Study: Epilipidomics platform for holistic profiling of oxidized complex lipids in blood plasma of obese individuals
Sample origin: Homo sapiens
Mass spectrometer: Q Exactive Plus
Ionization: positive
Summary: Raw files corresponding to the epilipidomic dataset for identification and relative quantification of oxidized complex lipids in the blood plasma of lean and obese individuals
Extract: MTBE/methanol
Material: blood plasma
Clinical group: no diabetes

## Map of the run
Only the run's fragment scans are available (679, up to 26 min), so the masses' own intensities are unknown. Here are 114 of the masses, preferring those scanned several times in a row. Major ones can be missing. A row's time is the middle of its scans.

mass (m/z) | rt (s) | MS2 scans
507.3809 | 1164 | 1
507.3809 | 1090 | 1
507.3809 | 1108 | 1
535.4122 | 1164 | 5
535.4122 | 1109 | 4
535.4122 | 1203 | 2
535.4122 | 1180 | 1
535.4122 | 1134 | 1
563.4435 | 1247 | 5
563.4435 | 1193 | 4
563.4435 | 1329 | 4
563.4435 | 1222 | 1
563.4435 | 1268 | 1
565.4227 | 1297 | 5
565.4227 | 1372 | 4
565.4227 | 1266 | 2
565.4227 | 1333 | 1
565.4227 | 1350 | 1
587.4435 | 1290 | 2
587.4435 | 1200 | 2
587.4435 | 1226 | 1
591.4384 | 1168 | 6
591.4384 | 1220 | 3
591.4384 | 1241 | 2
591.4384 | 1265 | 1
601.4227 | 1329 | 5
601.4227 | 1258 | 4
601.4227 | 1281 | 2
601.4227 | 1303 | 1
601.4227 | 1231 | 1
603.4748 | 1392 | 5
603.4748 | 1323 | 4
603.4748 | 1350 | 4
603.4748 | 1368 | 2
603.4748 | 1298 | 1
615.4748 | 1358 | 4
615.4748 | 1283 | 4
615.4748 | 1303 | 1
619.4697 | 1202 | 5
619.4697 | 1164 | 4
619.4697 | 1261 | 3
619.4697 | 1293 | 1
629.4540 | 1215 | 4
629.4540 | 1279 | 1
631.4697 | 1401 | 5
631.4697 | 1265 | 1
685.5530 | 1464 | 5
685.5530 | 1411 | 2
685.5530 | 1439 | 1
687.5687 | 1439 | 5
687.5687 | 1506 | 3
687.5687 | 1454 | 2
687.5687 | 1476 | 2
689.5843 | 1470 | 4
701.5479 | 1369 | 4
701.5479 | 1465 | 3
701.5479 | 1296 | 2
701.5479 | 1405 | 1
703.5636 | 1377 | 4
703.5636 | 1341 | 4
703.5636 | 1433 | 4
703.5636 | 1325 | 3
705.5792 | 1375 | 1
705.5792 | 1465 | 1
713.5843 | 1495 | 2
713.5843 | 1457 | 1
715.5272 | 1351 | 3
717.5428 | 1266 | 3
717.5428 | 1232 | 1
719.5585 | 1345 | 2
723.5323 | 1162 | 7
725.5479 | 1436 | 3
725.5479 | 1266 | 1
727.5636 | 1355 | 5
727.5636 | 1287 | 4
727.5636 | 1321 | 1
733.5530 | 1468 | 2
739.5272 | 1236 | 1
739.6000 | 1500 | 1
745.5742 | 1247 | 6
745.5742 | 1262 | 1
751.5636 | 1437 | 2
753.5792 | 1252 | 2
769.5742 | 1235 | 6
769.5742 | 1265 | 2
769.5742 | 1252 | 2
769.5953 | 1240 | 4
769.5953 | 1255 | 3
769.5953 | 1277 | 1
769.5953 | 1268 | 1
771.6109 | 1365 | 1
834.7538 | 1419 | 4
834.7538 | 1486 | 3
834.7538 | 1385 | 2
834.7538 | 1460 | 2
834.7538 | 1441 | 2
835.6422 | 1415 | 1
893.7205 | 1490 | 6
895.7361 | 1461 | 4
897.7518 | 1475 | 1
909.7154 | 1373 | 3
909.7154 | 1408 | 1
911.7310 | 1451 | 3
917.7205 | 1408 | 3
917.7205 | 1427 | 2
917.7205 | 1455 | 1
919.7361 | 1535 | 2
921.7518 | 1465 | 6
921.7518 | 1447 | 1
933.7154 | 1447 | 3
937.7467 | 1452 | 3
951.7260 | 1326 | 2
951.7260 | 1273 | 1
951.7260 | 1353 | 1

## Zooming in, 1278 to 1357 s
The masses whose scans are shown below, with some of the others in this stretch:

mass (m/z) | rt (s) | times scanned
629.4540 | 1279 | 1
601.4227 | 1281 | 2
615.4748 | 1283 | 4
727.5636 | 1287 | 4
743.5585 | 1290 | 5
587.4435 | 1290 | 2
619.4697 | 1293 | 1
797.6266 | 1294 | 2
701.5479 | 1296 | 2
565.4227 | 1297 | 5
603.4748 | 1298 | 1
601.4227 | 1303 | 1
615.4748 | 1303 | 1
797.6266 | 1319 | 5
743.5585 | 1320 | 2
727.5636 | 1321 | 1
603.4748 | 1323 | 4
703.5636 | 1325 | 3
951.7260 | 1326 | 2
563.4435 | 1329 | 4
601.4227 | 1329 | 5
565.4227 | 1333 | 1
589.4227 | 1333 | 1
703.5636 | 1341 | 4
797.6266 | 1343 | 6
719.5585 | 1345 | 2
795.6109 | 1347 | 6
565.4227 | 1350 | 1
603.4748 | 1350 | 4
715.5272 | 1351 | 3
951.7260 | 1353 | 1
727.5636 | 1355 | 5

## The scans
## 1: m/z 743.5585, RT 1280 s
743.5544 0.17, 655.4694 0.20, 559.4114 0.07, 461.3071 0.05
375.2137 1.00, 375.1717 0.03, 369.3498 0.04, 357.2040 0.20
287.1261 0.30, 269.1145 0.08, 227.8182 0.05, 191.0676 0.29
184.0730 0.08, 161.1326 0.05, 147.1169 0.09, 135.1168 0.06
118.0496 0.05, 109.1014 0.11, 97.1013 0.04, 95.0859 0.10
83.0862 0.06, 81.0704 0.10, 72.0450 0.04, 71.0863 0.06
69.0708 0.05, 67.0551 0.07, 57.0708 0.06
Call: Best ion formula, uncertain: C47H76NaO5+.

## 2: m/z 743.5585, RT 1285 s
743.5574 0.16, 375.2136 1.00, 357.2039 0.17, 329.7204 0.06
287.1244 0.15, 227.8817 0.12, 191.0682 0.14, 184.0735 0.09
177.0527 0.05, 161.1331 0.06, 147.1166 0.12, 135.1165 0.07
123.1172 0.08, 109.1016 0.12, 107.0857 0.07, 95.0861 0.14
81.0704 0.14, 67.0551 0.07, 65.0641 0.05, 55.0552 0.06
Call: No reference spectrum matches. No confident formula. By mass alone: 161.1331 C12H17+, 123.1172 C9H15+, 109.1016 C8H13+, 107.0857 C8H11+, 95.0861 C7H11+, 81.0704 C6H9+.

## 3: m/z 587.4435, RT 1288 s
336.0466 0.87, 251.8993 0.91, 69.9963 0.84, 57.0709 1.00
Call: Tentatively the lipid PA O-30:1 (C33H65O7P, [M+H-H2O]+). A better scan would help confirm this.
Assigned peaks:
57.0709 C4H9+

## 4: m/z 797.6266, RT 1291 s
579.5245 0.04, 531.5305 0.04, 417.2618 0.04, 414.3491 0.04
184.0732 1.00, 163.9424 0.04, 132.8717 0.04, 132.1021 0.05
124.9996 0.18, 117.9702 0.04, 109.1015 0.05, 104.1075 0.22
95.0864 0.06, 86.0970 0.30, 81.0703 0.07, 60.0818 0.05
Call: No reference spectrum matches. No confident formula. By mass alone: 104.1075 C5H14NO+, 95.0864 C7H11+, 86.0970 C5H12N+, 81.0703 C6H9+. Often a marker: 104.1075 (choline); isomers are possible.

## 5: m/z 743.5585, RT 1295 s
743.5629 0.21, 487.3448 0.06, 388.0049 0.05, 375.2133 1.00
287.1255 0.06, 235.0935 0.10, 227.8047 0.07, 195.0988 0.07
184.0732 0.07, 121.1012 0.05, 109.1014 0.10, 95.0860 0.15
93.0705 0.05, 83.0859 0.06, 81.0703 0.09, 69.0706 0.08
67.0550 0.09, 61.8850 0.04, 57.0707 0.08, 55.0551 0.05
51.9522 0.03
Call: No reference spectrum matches. No confident formula. By mass alone: 109.1014 C8H13+, 95.0860 C7H11+, 93.0705 C7H9+, 83.0859 C6H11+, 81.0703 C6H9+, 69.0706 C5H9+.

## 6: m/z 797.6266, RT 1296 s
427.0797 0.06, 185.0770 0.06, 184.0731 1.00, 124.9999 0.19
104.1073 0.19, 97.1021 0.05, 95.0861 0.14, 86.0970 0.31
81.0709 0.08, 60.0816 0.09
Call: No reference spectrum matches. No confident formula. By mass alone: 104.1073 C5H14NO+, 97.1021 C7H13+, 95.0861 C7H11+, 86.0970 C5H12N+. Often a marker: 104.1073 (choline); isomers are possible.

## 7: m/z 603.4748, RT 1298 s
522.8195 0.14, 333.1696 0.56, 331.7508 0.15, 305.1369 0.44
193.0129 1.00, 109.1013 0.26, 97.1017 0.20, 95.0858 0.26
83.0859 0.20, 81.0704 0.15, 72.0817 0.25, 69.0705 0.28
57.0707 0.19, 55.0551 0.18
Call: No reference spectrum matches. No confident formula. By mass alone: 109.1013 C8H13+, 97.1017 C7H13+, 95.0858 C7H11+, 83.0859 C6H11+, 81.0704 C6H9+, 69.0705 C5H9+.

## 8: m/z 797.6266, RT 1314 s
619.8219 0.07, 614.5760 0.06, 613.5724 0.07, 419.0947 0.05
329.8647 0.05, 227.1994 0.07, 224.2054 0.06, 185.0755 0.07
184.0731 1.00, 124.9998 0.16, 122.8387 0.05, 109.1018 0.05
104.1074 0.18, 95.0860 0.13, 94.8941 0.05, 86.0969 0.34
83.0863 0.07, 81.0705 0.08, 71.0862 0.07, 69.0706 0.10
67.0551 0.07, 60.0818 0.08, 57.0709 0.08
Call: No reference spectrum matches. No confident formula. By mass alone: 104.1074 C5H14NO+, 95.0860 C7H11+, 86.0969 C5H12N+, 83.0863 C6H11+, 81.0705 C6H9+, 71.0862 C5H11+, 69.0706 C5H9+. Often a marker: 104.1074 (choline); isomers are possible.

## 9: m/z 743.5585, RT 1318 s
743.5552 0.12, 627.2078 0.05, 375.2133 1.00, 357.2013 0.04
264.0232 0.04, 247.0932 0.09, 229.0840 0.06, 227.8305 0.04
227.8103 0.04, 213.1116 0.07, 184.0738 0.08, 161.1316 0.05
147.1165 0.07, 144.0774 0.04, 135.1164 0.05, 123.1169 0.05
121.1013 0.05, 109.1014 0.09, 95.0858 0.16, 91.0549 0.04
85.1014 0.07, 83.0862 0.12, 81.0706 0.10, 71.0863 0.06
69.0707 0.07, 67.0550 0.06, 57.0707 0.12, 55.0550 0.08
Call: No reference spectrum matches. No confident formula. By mass alone: 121.1013 C9H13+, 109.1014 C8H13+, 95.0858 C7H11+, 85.1014 C6H13+, 83.0862 C6H11+, 81.0706 C6H9+, 71.0863 C5H11+.

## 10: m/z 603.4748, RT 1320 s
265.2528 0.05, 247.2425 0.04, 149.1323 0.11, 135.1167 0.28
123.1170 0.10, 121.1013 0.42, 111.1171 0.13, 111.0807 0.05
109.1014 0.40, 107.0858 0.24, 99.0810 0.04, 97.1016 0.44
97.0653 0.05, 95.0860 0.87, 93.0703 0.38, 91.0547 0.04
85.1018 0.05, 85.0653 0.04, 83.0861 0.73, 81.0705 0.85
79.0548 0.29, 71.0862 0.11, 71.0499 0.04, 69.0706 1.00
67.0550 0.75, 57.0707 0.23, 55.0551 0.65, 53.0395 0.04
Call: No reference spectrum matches. Formula candidates: C34H68O6P+ 0.44. By mass alone: 123.1170 C9H15+, 121.1013 C9H13+, 111.1171 C8H15+, 111.0807 C7H11O+, 109.1014 C8H13+, 107.0858 C8H11+, 97.1016 C7H13+, 97.0653 C6H9O+, 95.0860 C7H11+, 93.0703 C7H9+, 83.0861 C6H11+, 81.0705 C6H9+, 79.0548 C6H7+, 71.0862 C5H11+, 69.0706 C5H9+, 67.0550 C5H7+.

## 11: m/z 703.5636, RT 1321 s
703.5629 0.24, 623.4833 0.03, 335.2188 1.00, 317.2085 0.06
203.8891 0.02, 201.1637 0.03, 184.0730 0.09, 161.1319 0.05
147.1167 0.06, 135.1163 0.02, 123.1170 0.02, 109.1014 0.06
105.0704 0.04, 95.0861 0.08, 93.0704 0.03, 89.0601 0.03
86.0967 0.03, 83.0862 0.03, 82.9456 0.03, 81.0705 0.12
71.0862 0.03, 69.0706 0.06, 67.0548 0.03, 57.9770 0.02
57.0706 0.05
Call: Best ion formula, uncertain: C45H76NaO4+.

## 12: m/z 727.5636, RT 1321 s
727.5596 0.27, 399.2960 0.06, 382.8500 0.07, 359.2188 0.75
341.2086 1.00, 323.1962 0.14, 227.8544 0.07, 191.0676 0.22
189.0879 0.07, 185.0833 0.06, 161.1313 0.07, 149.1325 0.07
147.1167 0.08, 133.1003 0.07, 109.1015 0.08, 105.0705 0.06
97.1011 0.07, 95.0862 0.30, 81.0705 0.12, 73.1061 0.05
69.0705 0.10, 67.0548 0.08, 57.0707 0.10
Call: Best ion formula, uncertain: C47H76NaO4+.

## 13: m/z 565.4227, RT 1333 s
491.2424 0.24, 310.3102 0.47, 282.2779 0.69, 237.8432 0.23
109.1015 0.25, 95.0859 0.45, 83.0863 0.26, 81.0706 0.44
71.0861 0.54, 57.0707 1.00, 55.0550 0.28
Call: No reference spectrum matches. No confident formula. By mass alone: 109.1015 C8H13+, 95.0859 C7H11+, 83.0863 C6H11+, 81.0706 C6H9+, 71.0861 C5H11+.

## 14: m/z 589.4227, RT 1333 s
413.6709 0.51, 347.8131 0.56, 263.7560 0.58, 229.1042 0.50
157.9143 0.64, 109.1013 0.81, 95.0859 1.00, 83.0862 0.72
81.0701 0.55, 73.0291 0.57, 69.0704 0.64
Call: Probably PA 29:0, C32H63O8P, as [M+H-H2O]+. A better scan would help confirm this.
Assigned peaks:
69.0704 C5H9+
73.0291 C3H5O2+
81.0701 C6H9+
83.0862 C6H11+
95.0859 C7H11+
109.1013 C8H13+

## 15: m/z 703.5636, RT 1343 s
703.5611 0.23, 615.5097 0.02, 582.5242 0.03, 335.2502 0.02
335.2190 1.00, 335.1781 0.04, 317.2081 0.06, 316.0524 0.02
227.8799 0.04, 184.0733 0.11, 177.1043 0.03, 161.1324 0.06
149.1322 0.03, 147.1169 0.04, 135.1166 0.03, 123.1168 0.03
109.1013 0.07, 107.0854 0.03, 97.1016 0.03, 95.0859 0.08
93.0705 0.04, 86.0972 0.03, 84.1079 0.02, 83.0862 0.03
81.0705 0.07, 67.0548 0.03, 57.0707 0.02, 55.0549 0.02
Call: Best ion formula, uncertain: C45H76NaO4+.

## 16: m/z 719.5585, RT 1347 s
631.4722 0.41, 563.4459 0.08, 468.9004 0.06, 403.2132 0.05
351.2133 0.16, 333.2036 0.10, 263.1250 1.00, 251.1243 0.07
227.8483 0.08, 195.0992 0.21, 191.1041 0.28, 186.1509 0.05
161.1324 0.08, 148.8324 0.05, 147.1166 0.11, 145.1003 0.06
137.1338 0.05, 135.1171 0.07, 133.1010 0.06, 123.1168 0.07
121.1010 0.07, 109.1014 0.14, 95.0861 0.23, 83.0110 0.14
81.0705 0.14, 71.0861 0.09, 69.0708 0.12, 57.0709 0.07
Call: Best ion formula, uncertain: C45H76NaO5+.
Assigned peaks:
57.0709 C4H9+
69.0708 C5H9+
71.0861 C5H11+
81.0705 C6H9+
83.0110 C2H4NaO2+
95.0861 C7H11+
109.1014 C8H13+
121.1010 C9H13+
123.1168 C9H15+
133.1010 C10H13+
135.1171 C10H15+
137.1338 C10H17+
147.1166 C11H15+
161.1324 C12H17+
191.1041 C10H16NaO2+
195.0992 C9H16NaO3+
563.4459 C36H60NaO3+
631.4722 C40H64NaO4+ loss of C5H12O

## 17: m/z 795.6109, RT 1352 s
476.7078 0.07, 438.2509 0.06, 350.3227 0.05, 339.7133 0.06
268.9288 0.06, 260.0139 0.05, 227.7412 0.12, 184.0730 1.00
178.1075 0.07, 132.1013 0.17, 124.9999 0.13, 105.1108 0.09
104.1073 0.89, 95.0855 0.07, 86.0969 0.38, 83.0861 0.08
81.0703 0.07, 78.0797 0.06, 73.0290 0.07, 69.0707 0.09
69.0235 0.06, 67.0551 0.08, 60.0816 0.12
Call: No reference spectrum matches. No confident formula. By mass alone: 104.1073 C5H14NO+, 95.0855 C7H11+, 86.0969 C5H12N+, 83.0861 C6H11+, 81.0703 C6H9+, 73.0290 C3H5O2+. Often a marker: 104.1073 (choline); isomers are possible.

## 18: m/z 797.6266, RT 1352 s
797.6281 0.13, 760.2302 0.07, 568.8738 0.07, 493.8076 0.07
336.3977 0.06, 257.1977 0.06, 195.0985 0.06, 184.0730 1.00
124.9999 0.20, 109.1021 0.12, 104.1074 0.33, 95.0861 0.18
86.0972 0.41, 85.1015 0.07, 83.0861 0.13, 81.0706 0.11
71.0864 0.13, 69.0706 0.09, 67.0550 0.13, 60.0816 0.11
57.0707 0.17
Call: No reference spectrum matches. No confident formula. By mass alone: 109.1021 C8H13+, 104.1074 C5H14NO+, 95.0861 C7H11+, 86.0972 C5H12N+, 85.1015 C6H13+, 83.0861 C6H11+, 81.0706 C6H9+, 69.0706 C5H9+, 67.0550 C5H7+. Often a marker: 104.1074 (choline); isomers are possible.

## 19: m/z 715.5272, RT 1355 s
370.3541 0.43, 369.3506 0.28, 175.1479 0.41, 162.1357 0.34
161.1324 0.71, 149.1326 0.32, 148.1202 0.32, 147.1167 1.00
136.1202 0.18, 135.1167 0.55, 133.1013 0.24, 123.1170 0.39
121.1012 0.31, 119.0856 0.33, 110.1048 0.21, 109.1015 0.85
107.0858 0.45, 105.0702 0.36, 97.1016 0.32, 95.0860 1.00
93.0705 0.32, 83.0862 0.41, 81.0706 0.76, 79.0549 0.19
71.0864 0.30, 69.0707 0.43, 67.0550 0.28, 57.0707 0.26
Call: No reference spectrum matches. No confident formula. By mass alone: 133.1013 C10H13+, 123.1170 C9H15+, 119.0856 C9H11+, 109.1015 C8H13+, 107.0858 C8H11+, 105.0702 C8H9+, 97.1016 C7H13+, 95.0860 C7H11+, 93.0705 C7H9+, 83.0862 C6H11+, 81.0706 C6H9+, 79.0549 C6H7+, 67.0550 C5H7+.

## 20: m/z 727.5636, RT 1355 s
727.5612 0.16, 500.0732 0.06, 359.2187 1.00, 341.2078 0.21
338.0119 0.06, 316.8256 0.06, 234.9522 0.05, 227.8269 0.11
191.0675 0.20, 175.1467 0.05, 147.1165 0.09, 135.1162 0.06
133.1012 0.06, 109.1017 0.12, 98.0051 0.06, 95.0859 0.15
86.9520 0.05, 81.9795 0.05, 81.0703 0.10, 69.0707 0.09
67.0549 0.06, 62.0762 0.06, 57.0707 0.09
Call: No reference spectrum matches. No confident formula. By mass alone: 109.1017 C8H13+, 95.0859 C7H11+, 81.0703 C6H9+, 67.0549 C5H7+.

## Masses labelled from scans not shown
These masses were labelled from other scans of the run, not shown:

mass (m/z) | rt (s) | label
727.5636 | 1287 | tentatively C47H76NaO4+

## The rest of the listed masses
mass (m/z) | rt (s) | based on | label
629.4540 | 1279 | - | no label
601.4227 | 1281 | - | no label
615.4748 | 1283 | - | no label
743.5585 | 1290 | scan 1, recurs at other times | tentatively C47H76NaO5+ (perhaps background, or a peak's tail)
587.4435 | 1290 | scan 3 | tentatively PA O-30:1, C33H65O7P [M+H-H2O]+
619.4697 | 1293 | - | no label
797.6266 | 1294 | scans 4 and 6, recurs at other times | no label (perhaps background, or a peak's tail)
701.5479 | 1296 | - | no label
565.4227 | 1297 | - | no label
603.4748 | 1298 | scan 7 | no label
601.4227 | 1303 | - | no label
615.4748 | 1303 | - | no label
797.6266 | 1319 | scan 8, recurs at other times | no label (perhaps background, or a peak's tail)
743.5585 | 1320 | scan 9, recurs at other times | no label (perhaps background, or a peak's tail)
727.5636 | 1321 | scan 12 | tentatively C47H76NaO4+
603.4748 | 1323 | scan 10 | no label
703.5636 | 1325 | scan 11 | tentatively C45H76NaO4+
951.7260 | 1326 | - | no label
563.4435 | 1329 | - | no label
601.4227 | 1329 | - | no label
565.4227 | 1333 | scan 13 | no label
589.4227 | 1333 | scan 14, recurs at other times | likely PA 29:0, C32H63O8P [M+H-H2O]+ (perhaps background, or a peak's tail)
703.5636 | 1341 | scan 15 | tentatively C45H76NaO4+
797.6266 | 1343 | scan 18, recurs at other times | no label (perhaps background, or a peak's tail)
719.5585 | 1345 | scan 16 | tentatively C45H76NaO5+
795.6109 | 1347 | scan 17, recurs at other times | no label (perhaps background, or a peak's tail)
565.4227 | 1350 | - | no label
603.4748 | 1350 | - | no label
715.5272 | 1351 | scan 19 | no label
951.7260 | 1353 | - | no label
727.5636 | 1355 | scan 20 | no label